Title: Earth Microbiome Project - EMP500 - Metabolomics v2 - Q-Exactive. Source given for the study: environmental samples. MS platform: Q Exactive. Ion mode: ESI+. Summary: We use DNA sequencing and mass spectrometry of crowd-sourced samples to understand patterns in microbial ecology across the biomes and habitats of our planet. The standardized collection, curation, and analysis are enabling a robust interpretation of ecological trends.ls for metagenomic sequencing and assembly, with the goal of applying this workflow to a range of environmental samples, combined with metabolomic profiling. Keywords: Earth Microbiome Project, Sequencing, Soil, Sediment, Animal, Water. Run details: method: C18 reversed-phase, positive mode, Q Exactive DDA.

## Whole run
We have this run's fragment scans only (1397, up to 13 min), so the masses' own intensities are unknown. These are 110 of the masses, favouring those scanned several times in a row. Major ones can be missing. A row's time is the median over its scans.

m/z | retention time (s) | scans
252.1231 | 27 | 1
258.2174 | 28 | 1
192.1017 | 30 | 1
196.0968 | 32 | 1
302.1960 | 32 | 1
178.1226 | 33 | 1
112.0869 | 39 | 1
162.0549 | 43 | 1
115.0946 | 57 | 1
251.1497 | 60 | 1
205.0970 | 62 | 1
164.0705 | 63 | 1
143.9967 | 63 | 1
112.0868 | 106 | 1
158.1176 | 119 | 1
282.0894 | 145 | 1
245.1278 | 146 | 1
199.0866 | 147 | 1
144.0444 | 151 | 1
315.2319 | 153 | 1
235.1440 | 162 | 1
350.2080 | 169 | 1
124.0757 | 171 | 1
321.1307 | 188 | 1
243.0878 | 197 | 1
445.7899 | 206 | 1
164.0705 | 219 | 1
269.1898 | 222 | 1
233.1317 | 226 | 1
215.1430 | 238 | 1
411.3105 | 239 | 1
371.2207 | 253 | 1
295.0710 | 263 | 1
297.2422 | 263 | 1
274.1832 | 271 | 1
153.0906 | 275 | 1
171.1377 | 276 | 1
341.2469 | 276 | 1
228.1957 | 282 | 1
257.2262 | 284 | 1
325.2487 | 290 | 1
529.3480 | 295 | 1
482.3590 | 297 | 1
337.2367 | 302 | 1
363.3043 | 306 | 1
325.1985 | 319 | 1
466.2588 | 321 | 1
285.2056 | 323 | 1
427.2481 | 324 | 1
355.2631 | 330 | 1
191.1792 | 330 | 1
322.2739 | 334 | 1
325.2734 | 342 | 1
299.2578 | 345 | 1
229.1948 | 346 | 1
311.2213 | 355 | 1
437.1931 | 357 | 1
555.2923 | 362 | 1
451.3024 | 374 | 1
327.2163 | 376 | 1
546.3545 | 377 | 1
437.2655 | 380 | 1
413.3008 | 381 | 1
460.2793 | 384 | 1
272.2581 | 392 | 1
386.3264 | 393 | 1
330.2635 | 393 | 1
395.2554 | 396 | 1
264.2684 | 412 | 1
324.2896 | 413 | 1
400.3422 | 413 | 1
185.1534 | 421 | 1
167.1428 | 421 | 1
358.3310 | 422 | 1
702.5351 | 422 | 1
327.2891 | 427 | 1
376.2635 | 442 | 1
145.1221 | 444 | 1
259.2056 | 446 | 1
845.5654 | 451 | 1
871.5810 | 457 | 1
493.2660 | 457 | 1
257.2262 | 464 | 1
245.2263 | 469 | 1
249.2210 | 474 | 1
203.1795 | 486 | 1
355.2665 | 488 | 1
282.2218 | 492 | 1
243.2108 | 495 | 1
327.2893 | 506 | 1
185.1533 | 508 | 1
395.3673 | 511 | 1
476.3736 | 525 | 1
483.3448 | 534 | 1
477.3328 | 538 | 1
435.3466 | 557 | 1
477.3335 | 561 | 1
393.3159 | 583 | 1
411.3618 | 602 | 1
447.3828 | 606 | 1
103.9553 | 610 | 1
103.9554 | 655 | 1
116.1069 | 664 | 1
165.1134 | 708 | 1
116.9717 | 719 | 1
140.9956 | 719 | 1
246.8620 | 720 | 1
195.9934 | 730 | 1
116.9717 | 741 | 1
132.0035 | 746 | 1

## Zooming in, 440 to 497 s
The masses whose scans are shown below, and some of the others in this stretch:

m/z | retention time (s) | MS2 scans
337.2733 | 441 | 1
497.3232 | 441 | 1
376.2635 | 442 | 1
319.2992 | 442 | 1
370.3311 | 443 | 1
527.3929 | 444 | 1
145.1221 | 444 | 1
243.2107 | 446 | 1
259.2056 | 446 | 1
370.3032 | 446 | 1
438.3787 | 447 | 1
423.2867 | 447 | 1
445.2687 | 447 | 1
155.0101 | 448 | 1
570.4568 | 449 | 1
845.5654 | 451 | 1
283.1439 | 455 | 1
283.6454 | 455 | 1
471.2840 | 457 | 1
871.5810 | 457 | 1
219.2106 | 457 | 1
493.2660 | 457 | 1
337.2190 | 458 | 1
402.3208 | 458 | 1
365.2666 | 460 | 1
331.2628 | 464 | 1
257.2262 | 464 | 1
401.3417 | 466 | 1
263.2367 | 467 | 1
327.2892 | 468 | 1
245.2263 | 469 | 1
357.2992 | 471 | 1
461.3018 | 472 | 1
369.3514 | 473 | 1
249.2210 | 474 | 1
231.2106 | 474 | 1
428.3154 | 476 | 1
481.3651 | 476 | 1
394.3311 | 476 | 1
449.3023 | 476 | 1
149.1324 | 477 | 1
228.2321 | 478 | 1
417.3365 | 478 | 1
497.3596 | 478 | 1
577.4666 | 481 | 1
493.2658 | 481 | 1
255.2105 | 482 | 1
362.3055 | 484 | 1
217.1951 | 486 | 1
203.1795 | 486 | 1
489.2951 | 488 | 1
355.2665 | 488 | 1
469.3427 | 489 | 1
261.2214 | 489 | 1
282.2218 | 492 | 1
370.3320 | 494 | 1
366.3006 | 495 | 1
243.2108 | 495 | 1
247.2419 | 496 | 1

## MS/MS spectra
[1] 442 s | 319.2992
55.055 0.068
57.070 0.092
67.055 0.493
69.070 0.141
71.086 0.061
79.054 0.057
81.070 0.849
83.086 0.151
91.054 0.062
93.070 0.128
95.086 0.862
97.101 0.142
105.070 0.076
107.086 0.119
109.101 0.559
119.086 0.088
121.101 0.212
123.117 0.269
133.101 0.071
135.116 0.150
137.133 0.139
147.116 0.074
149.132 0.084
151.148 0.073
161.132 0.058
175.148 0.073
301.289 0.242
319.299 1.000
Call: Ion C22H39O+, likely [M+H-H2O]+ of C22H40O2; structure open. Estimated probability 0.84. Likely class: Fatty Acyls.
Annotated peaks:
  319.299: C22H39O+ precursor
  301.289: C22H37+ (loss of H2O)
  175.148: C13H19+
  161.132: C12H17+
  151.148: C11H19+
  149.132: C11H17+
  147.116: C11H15+
  137.133: C10H17+
  135.116: C10H15+
  133.101: C10H13+
  123.117: C9H15+
  119.086: C9H11+
  109.101: C8H13+
  107.086: C8H11+
  105.070: C8H9+
  97.101: C7H13+
  95.086: C7H11+
  93.070: C7H9+
  91.054: C7H7+
  83.086: C6H11+
  81.070: C6H9+
  79.054: C6H7+
  71.086: C5H11+
  69.070: C5H9+
  67.055: C5H7+
  57.070: C4H9+
  55.055: C4H7+

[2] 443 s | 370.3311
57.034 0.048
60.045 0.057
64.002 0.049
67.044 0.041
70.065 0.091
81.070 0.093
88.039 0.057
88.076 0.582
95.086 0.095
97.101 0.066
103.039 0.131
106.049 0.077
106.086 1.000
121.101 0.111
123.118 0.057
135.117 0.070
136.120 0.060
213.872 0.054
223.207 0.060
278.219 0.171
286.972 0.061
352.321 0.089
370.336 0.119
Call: Ion C22H44NO3+, likely [M+H]+ of C22H43NO3; structure open. Estimated probability 0.78.
Annotated peaks:
  370.336: C22H44NO3+ precursor
  352.321: C22H42NO2+ (loss of H2O)
  135.117: C10H15+
  106.086: C4H12NO2+
  106.049: C3H8NO3+
  103.039: C4H7O3+
  97.101: C7H13+
  95.086: C7H11+
  88.076: C4H10NO+
  88.039: C3H6NO2+
  81.070: C6H9+
  70.065: C4H8N+
  60.045: C2H6NO+
  57.034: C3H5O+

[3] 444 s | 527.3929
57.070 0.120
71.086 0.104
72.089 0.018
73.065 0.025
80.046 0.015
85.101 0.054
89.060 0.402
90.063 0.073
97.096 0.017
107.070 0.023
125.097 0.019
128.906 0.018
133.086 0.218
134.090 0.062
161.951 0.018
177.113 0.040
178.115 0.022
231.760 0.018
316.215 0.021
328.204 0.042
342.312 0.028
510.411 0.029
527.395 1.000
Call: Small ions: 133.086 C6H13O3+, 107.070 C4H11O3+, 89.060 C4H9O2+, 85.101 C6H13+, 73.065 C4H9O+, 71.086 C5H11+. Possible markers: 133.086 (polyethylene glycol unit), 89.060 (polyethylene glycol unit). Ranked ion formulas (unconfirmed): C30H55O7+, score 0.31.

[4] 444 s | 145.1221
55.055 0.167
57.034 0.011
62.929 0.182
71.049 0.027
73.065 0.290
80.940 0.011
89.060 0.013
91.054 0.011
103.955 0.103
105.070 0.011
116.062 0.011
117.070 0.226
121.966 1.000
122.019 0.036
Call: Ion formula C8H17O2+; adduct and structure open. Some main peaks are unassigned, so the spectrum may be mixed.

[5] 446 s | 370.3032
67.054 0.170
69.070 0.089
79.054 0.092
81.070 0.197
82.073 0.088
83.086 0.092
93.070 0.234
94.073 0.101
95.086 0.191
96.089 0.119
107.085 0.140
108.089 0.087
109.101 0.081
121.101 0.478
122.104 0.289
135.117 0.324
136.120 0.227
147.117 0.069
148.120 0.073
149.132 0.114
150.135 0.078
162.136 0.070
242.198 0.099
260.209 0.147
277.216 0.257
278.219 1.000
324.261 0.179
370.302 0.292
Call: Ion formula probably C22H41O4+. What was isolated is the M+1 isotope of that ion.

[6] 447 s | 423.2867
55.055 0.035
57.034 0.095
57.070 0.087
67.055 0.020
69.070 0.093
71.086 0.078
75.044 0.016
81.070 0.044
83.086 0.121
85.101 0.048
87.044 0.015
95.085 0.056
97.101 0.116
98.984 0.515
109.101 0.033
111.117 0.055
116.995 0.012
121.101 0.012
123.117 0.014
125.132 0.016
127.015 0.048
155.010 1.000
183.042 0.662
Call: Likely the lipid LPA O-18:1 (C21H43O6P, [M+H]+). Estimated probability 0.75.
Annotated peaks:
  183.042: C5H12O5P+
  155.010: C3H8O5P+
  127.015: C2H8O4P+
  111.117: C8H15+
  98.984: H4O4P+
  97.101: C7H13+
  95.085: C7H11+
  85.101: C6H13+
  83.086: C6H11+
  81.070: C6H9+
  71.086: C5H11+
  69.070: C5H9+
  57.070: C4H9+
  57.034: C3H5O+

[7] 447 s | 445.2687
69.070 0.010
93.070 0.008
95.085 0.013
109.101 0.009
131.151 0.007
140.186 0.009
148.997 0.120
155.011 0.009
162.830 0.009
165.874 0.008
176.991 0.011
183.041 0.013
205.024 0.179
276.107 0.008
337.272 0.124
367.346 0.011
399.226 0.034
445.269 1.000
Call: Elutes with scan 6, and together they fit one molecule, C21H43O6P, as [M+H]+ there and [M+Na]+ here. That would make the ion C21H43NaO6P+.
Annotated peaks:
  445.269: C21H43NaO6P+ precursor
  399.226: C19H37NaO5P+ (loss of C2H6O)
  337.272: C19H38NaO3+
  205.024: C5H11NaO5P+
  148.997: C2H7NaO4P+
  109.101: C8H13+
  95.085: C7H11+
  93.070: C7H9+
  69.070: C5H9+
Structure candidates for C21H43O6P [M+Na]+, most likely first:
  CCCCCCCCCCCCCCCC1OCC(COP(=O)(O)OCC)O1 (in silico), p=0.11
  CCCCCCCCCCCCCCCC1OCC(COP(=O)(OC)OC)O1, p=0.09
  CCCCCCCCCCCCCCC=COCC(O)COP(=O)(O)OCC (in silico), p=0.04
  not listed, p=0.76

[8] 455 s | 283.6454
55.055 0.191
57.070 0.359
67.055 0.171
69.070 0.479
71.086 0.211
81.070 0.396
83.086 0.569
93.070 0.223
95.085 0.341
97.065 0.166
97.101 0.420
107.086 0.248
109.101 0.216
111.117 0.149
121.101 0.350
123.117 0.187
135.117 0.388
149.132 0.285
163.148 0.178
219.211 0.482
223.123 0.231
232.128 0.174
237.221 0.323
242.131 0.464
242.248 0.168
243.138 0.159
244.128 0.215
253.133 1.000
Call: Small ions: 83.086 C6H11+, 81.070 C6H9+, 71.086 C5H11+, 69.070 C5H9+, 67.055 C5H7+, 57.070 C4H9+, 55.055 C4H7+.

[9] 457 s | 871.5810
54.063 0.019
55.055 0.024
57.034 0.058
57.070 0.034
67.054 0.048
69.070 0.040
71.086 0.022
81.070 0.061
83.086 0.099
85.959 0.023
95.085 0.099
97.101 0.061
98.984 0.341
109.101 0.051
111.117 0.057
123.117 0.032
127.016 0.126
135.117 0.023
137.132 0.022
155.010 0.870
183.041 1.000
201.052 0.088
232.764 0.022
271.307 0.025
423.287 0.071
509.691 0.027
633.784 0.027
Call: Ion formula probably C42H90NaO12P2+. Another ion of the same compound would help confirm this. Estimated probability 0.59.
Annotated peaks:
  111.117: C8H15+
  109.101: C8H13+
  97.101: C7H13+
  95.085: C7H11+
  83.086: C6H11+
  81.070: C6H9+
  69.070: C5H9+
  67.054: C5H7+
  57.034: C3H5O+

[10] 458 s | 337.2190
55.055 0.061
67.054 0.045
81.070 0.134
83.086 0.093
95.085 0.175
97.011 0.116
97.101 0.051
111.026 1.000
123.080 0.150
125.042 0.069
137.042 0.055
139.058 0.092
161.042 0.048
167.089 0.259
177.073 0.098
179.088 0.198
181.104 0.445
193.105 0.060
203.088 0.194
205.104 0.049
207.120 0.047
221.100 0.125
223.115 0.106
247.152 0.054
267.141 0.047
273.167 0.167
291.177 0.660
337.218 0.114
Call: Ion formula probably C20H33O2S+. Estimated probability 0.53.
Annotated peaks:
  337.218: C20H33O2S+ precursor
  291.177: C18H27OS+ (loss of C2H6O)
  273.167: C18H25S+
  267.141: C15H23O2S+ (loss of C5H10)
  247.152: C16H23S+ (loss of C4H10O2)
  223.115: C13H19OS+
  221.100: C13H17OS+
  207.120: C13H19S+
  205.104: C13H17S+
  193.105: C12H17S+
  181.104: C11H17S+
  179.088: C11H15S+
  177.073: C11H13S+
  167.089: C10H15S+
  161.042: C10H9S+
  139.058: C8H11S+
  137.042: C8H9S+
  125.042: C7H9S+
  123.080: C8H11O+
  111.026: C6H7S+
  97.101: C7H13+
  97.011: C5H5S+
  95.085: C7H11+
  83.086: C6H11+
  81.070: C6H9+
  67.054: C5H7+
  55.055: C4H7+

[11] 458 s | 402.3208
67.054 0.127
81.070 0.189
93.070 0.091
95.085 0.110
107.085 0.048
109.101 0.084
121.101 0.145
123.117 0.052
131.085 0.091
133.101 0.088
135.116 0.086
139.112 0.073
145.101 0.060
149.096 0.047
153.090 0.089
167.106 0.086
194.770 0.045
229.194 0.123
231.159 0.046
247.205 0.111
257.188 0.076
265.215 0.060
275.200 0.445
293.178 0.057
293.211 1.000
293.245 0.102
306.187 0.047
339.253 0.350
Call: Ion C22H44NO5+, likely [M+NH4]+ of C22H40O5; structure open. Some main peaks are unassigned, so the spectrum may be mixed.

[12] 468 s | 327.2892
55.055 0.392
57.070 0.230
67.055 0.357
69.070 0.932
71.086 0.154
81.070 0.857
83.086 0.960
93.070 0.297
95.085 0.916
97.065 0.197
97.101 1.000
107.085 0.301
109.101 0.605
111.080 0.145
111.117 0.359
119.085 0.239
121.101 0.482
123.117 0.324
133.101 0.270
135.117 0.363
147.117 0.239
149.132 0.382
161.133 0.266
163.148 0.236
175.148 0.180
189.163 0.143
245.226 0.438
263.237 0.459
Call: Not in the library, but it fragments like FA 18:2 ethyl ester offset by +18.0106 = +H2O. Ion formula C20H39O3+. Most simply water added: a hydrated form, or a less dehydrated ion of the same compound, position undetermined. The scaffold is a hypothesis.
Annotated peaks:
  263.237: C18H31O+
  245.226: C18H29+
  175.148: C13H19+
  163.148: C12H19+
  161.133: C12H17+
  149.132: C11H17+
  147.117: C11H15+
  135.117: C10H15+
  133.101: C10H13+
  123.117: C9H15+
  119.085: C9H11+
  111.117: C8H15+
  111.080: C7H11O+
  109.101: C8H13+
  107.085: C8H11+
  97.101: C7H13+
  97.065: C6H9O+
  95.085: C7H11+
  93.070: C7H9+
  83.086: C6H11+
  81.070: C6H9+

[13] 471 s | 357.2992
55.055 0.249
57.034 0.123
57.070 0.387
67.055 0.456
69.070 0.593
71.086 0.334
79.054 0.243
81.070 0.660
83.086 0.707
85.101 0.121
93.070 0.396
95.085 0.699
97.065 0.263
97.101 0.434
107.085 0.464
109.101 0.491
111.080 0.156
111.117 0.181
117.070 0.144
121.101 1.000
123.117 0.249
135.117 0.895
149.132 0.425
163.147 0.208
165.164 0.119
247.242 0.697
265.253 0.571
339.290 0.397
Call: C21H40O4, seen as [M+H]+: MG 18:1. Belongs to monoacylglycerol.
Annotated peaks:
  339.290: C21H39O3+ (loss of H2O)
  265.253: C18H33O+ (loss of C3H8O3)
  247.242: C18H31+
  165.164: C12H21+
  163.147: C12H19+
  149.132: C11H17+
  135.117: C10H15+
  123.117: C9H15+
  111.117: C8H15+
  111.080: C7H11O+
  109.101: C8H13+
  107.085: C8H11+
  97.101: C7H13+
  97.065: C6H9O+
  95.085: C7H11+
  93.070: C7H9+
  85.101: C6H13+
  83.086: C6H11+
  81.070: C6H9+
  79.054: C6H7+
  71.086: C5H11+
  69.070: C5H9+
  67.055: C5H7+
  57.070: C4H9+
  57.034: C3H5O+
  55.055: C4H7+

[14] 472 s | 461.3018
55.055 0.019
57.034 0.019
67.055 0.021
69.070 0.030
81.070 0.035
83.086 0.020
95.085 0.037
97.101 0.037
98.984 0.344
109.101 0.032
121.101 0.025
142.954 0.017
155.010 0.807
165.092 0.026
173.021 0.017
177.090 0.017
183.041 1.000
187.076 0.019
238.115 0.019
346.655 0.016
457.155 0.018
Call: Ion formula probably C29H42NaO3+. Another ion of the same compound would help confirm this. Estimated probability 0.63.
Annotated peaks:
  183.041: C10H8NaO2+

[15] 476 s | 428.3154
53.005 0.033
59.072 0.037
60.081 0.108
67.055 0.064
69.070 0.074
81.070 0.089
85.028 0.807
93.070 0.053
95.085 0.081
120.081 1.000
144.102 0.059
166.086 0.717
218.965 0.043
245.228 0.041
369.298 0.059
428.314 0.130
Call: Ion C27H42NO3+, likely [M+H]+ of C27H41NO3; structure open. Estimated probability 0.93. Likely class: Carboxylic acids and derivatives.
Annotated peaks:
  428.314: C27H42NO3+ precursor
  166.086: C9H12NO2+
  144.102: C7H14NO2+
  120.081: C8H10N+
  95.085: C7H11+
  93.070: C7H9+
  85.028: C4H5O2+
  81.070: C6H9+
  69.070: C5H9+
  67.055: C5H7+
  60.081: C3H10N+

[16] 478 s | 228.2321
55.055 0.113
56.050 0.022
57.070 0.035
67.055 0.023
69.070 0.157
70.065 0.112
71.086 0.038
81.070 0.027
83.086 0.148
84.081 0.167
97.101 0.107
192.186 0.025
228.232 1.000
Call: Ion C14H30NO+, likely [M+H]+ of C14H29NO; structure open. Estimated probability 0.86.
Annotated peaks:
  228.232: C14H30NO+ precursor
  97.101: C7H13+
  84.081: C5H10N+
  83.086: C6H11+
  81.070: C6H9+
  71.086: C5H11+
  70.065: C4H8N+
  69.070: C5H9+
  67.055: C5H7+
  57.070: C4H9+
  56.050: C3H6N+
  55.055: C4H7+

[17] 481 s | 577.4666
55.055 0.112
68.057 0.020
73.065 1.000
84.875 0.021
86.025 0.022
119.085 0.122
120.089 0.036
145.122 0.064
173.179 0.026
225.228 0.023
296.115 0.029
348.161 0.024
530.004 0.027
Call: Ion formula probably C32H65O8+. Estimated probability 0.73.
Annotated peaks:
  145.122: C8H17O2+
  119.085: C9H11+
  73.065: C4H9O+
  55.055: C4H7+
Structure candidates, most likely first:
  CCC(O)COC(CC)COC(CC)COC(CC)COC(CC)COC(CC)COC(CC)COC(CC)CO as [M+H-H2O]+, p=0.07
  1,6,11,16,21,26,31,36-octaoxacyclotetracontane, C1CCOCCCCOCCCCOCCCCOCCCCOCCCCOCCCCOCCCCOC1 as [M+H]+, p=0.05
  not listed, p=0.88

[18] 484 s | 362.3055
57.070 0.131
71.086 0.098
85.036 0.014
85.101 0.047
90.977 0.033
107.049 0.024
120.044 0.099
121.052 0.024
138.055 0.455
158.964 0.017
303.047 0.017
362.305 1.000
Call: Ion formula C23H40NO2+; adduct and structure open. Estimated probability 1.00.
Annotated peaks:
  362.305: C23H40NO2+ precursor
  138.055: C7H8NO2+
  120.044: C7H6NO+
  107.049: C7H7O+
  85.101: C6H13+
  71.086: C5H11+
  57.070: C4H9+

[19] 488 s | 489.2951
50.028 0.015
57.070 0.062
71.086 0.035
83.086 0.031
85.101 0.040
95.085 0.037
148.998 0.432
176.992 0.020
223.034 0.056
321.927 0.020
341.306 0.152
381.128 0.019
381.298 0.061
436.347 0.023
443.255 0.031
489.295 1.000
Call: Ion C23H47NaO7P+, likely [M+Na]+ of C23H47O7P; structure open. Estimated probability 0.97. Likely class: Glycerophospholipids.
Annotated peaks:
  489.295: C23H47NaO7P+ precursor
  381.298: C21H42NaO4+
  223.034: C5H13NaO6P+
  176.992: C3H7NaO5P+
  148.998: C2H7NaO4P+
  95.085: C7H11+
  85.101: C6H13+
  83.086: C6H11+
  71.086: C5H11+
  57.070: C4H9+
Structure candidates for C23H47O7P [M+Na]+, most likely first:
  CCCCCCCCCCCCCCCCCC(=O)OCC(O)COP(=O)(OC)OC (in silico), p=0.17
  CCCCCCCCCCCCCCCCCC(=O)OCC(O)COP(=O)(O)OCC (in silico), p=0.06
  not listed, p=0.77

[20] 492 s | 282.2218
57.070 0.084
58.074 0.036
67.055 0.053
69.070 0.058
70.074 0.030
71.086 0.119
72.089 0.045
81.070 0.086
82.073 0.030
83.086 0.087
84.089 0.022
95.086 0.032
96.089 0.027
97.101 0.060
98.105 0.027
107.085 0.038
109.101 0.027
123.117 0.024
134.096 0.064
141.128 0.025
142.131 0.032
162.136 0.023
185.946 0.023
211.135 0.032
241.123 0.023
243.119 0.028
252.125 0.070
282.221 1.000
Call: Ion formula C20H28N+; adduct and structure open. Estimated probability 0.99.
Annotated peaks:
  282.221: C20H28N+ precursor
  211.135: C15H17N+•
  134.096: C9H12N+
  123.117: C9H15+
  109.101: C8H13+
  107.085: C8H11+
  97.101: C7H13+
  95.086: C7H11+
  83.086: C6H11+
  81.070: C6H9+
  71.086: C5H11+
  69.070: C5H9+
  67.055: C5H7+
  57.070: C4H9+

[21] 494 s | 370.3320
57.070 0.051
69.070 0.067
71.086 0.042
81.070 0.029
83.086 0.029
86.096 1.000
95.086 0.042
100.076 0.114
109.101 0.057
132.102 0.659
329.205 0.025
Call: Ion C22H44NO3+, likely [M+H]+ of C22H43NO3; structure open. Estimated probability 0.99. Likely class: Carboxylic acids and derivatives.
Annotated peaks:
  132.102: C6H14NO2+
  109.101: C8H13+
  100.076: C5H10NO+
  95.086: C7H11+
  86.096: C5H12N+
  71.086: C5H11+
  69.070: C5H9+
  57.070: C4H9+

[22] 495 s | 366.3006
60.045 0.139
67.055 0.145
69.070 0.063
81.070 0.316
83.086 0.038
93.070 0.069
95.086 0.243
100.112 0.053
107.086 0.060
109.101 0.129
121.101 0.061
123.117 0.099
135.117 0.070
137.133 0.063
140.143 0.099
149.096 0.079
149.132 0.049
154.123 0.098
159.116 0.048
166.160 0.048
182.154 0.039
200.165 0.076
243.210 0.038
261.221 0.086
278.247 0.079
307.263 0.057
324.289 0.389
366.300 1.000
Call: Ion formula C22H40NO3+; adduct and structure open. Estimated probability 0.99.
Annotated peaks:
  366.300: C22H40NO3+ precursor
  324.289: C20H38NO2+ (loss of C2H2O)
  307.263: C20H35O2+ (loss of C2H5NO)
  278.247: C18H32NO+ (loss of C4H8O2)
  261.221: C18H29O+
  200.165: C11H22NO2+
  182.154: C11H20NO+
  166.160: C11H20N+
  159.116: C12H15+
  154.123: C9H16NO+
  149.132: C11H17+
  149.096: C10H13O+
  140.143: C9H18N+
  137.133: C10H17+
  135.117: C10H15+
  123.117: C9H15+
  109.101: C8H13+
  107.086: C8H11+
  100.112: C6H14N+
  95.086: C7H11+
  93.070: C7H9+
  83.086: C6H11+
  81.070: C6H9+
  69.070: C5H9+
  67.055: C5H7+
  60.045: C2H6NO+

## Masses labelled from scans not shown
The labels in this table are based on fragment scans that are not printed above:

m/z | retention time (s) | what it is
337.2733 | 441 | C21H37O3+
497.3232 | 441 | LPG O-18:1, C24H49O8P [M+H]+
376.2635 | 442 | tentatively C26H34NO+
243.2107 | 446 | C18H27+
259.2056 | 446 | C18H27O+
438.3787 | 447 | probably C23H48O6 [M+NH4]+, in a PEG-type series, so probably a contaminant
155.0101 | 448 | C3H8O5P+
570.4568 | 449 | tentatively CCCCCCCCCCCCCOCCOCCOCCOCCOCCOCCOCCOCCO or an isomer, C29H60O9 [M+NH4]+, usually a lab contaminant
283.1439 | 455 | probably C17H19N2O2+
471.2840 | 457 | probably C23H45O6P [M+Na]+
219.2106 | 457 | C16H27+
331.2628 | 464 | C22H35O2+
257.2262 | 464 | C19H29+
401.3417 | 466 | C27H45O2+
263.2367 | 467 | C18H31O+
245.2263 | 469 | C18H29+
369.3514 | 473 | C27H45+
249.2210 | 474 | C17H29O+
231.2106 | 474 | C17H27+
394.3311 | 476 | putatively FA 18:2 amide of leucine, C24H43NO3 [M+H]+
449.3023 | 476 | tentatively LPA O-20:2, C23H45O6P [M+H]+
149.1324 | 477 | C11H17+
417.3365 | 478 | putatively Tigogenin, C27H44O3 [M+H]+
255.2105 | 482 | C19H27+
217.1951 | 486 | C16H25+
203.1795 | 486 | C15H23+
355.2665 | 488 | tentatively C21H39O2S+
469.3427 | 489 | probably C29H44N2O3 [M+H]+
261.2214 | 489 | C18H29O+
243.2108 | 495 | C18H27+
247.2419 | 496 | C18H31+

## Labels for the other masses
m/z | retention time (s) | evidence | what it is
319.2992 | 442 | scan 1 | probably C22H40O2 [M+H-H2O]+
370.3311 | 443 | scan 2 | probably C22H43NO3 [M+H]+
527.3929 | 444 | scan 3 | no label
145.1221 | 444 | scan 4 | probably C8H17O2+ (the spectrum may be mixed)
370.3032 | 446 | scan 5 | perhaps an isotope peak of C22H41O4+
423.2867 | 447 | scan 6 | likely LPA O-18:1, C21H43O6P [M+H]+
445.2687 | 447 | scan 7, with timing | probably [M+Na]+ of the molecule that gives 423.2867 (likely LPA O-18:1)
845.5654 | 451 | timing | probably [2M+H]+ of the molecule that gives 423.2867 (likely LPA O-18:1)
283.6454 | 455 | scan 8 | no label
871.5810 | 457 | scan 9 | tentatively C42H90NaO12P2+
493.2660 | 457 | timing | probably [M+2Na-H]+ of the molecule that gives 471.2840 (C23H45O6P)
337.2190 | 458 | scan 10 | tentatively C20H33O2S+
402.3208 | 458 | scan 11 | probably C22H40O5 [M+NH4]+ (the spectrum may be mixed)
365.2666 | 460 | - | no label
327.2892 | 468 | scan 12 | C20H39O3+
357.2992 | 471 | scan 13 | putatively MG 18:1, C21H40O4 [M+H]+
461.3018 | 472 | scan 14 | tentatively C29H42NaO3+
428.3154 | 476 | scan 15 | probably C27H41NO3 [M+H]+
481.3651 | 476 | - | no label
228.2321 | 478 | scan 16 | probably C14H29NO [M+H]+
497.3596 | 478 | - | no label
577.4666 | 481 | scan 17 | tentatively C32H65O8+
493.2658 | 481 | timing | probably [M+2Na-H]+ of the molecule that gives 449.3023 (tentatively LPA O-20:2)
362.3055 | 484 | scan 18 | C23H40NO2+
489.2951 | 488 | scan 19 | probably C23H47O7P [M+Na]+
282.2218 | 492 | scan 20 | C20H28N+
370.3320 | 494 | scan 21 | probably C22H43NO3 [M+H]+
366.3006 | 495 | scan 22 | C22H40NO3+

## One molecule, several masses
- At 447 s, 3 masses probably come from one molecule, likely LPA O-18:1 (C21H43O6P): 423.2867 [M+H]+, 445.2687 [M+Na]+ and 845.5654 [2M+H]+.
- At 457 s, 2 masses probably come from one molecule, C23H45O6P: 471.2840 [M+Na]+ and 493.2660 [M+2Na-H]+.
- At 476 s, 2 masses probably come from one molecule, tentatively LPA O-20:2 (C23H45O6P): 449.3023 [M+H]+ and 493.2658 [M+2Na-H]+.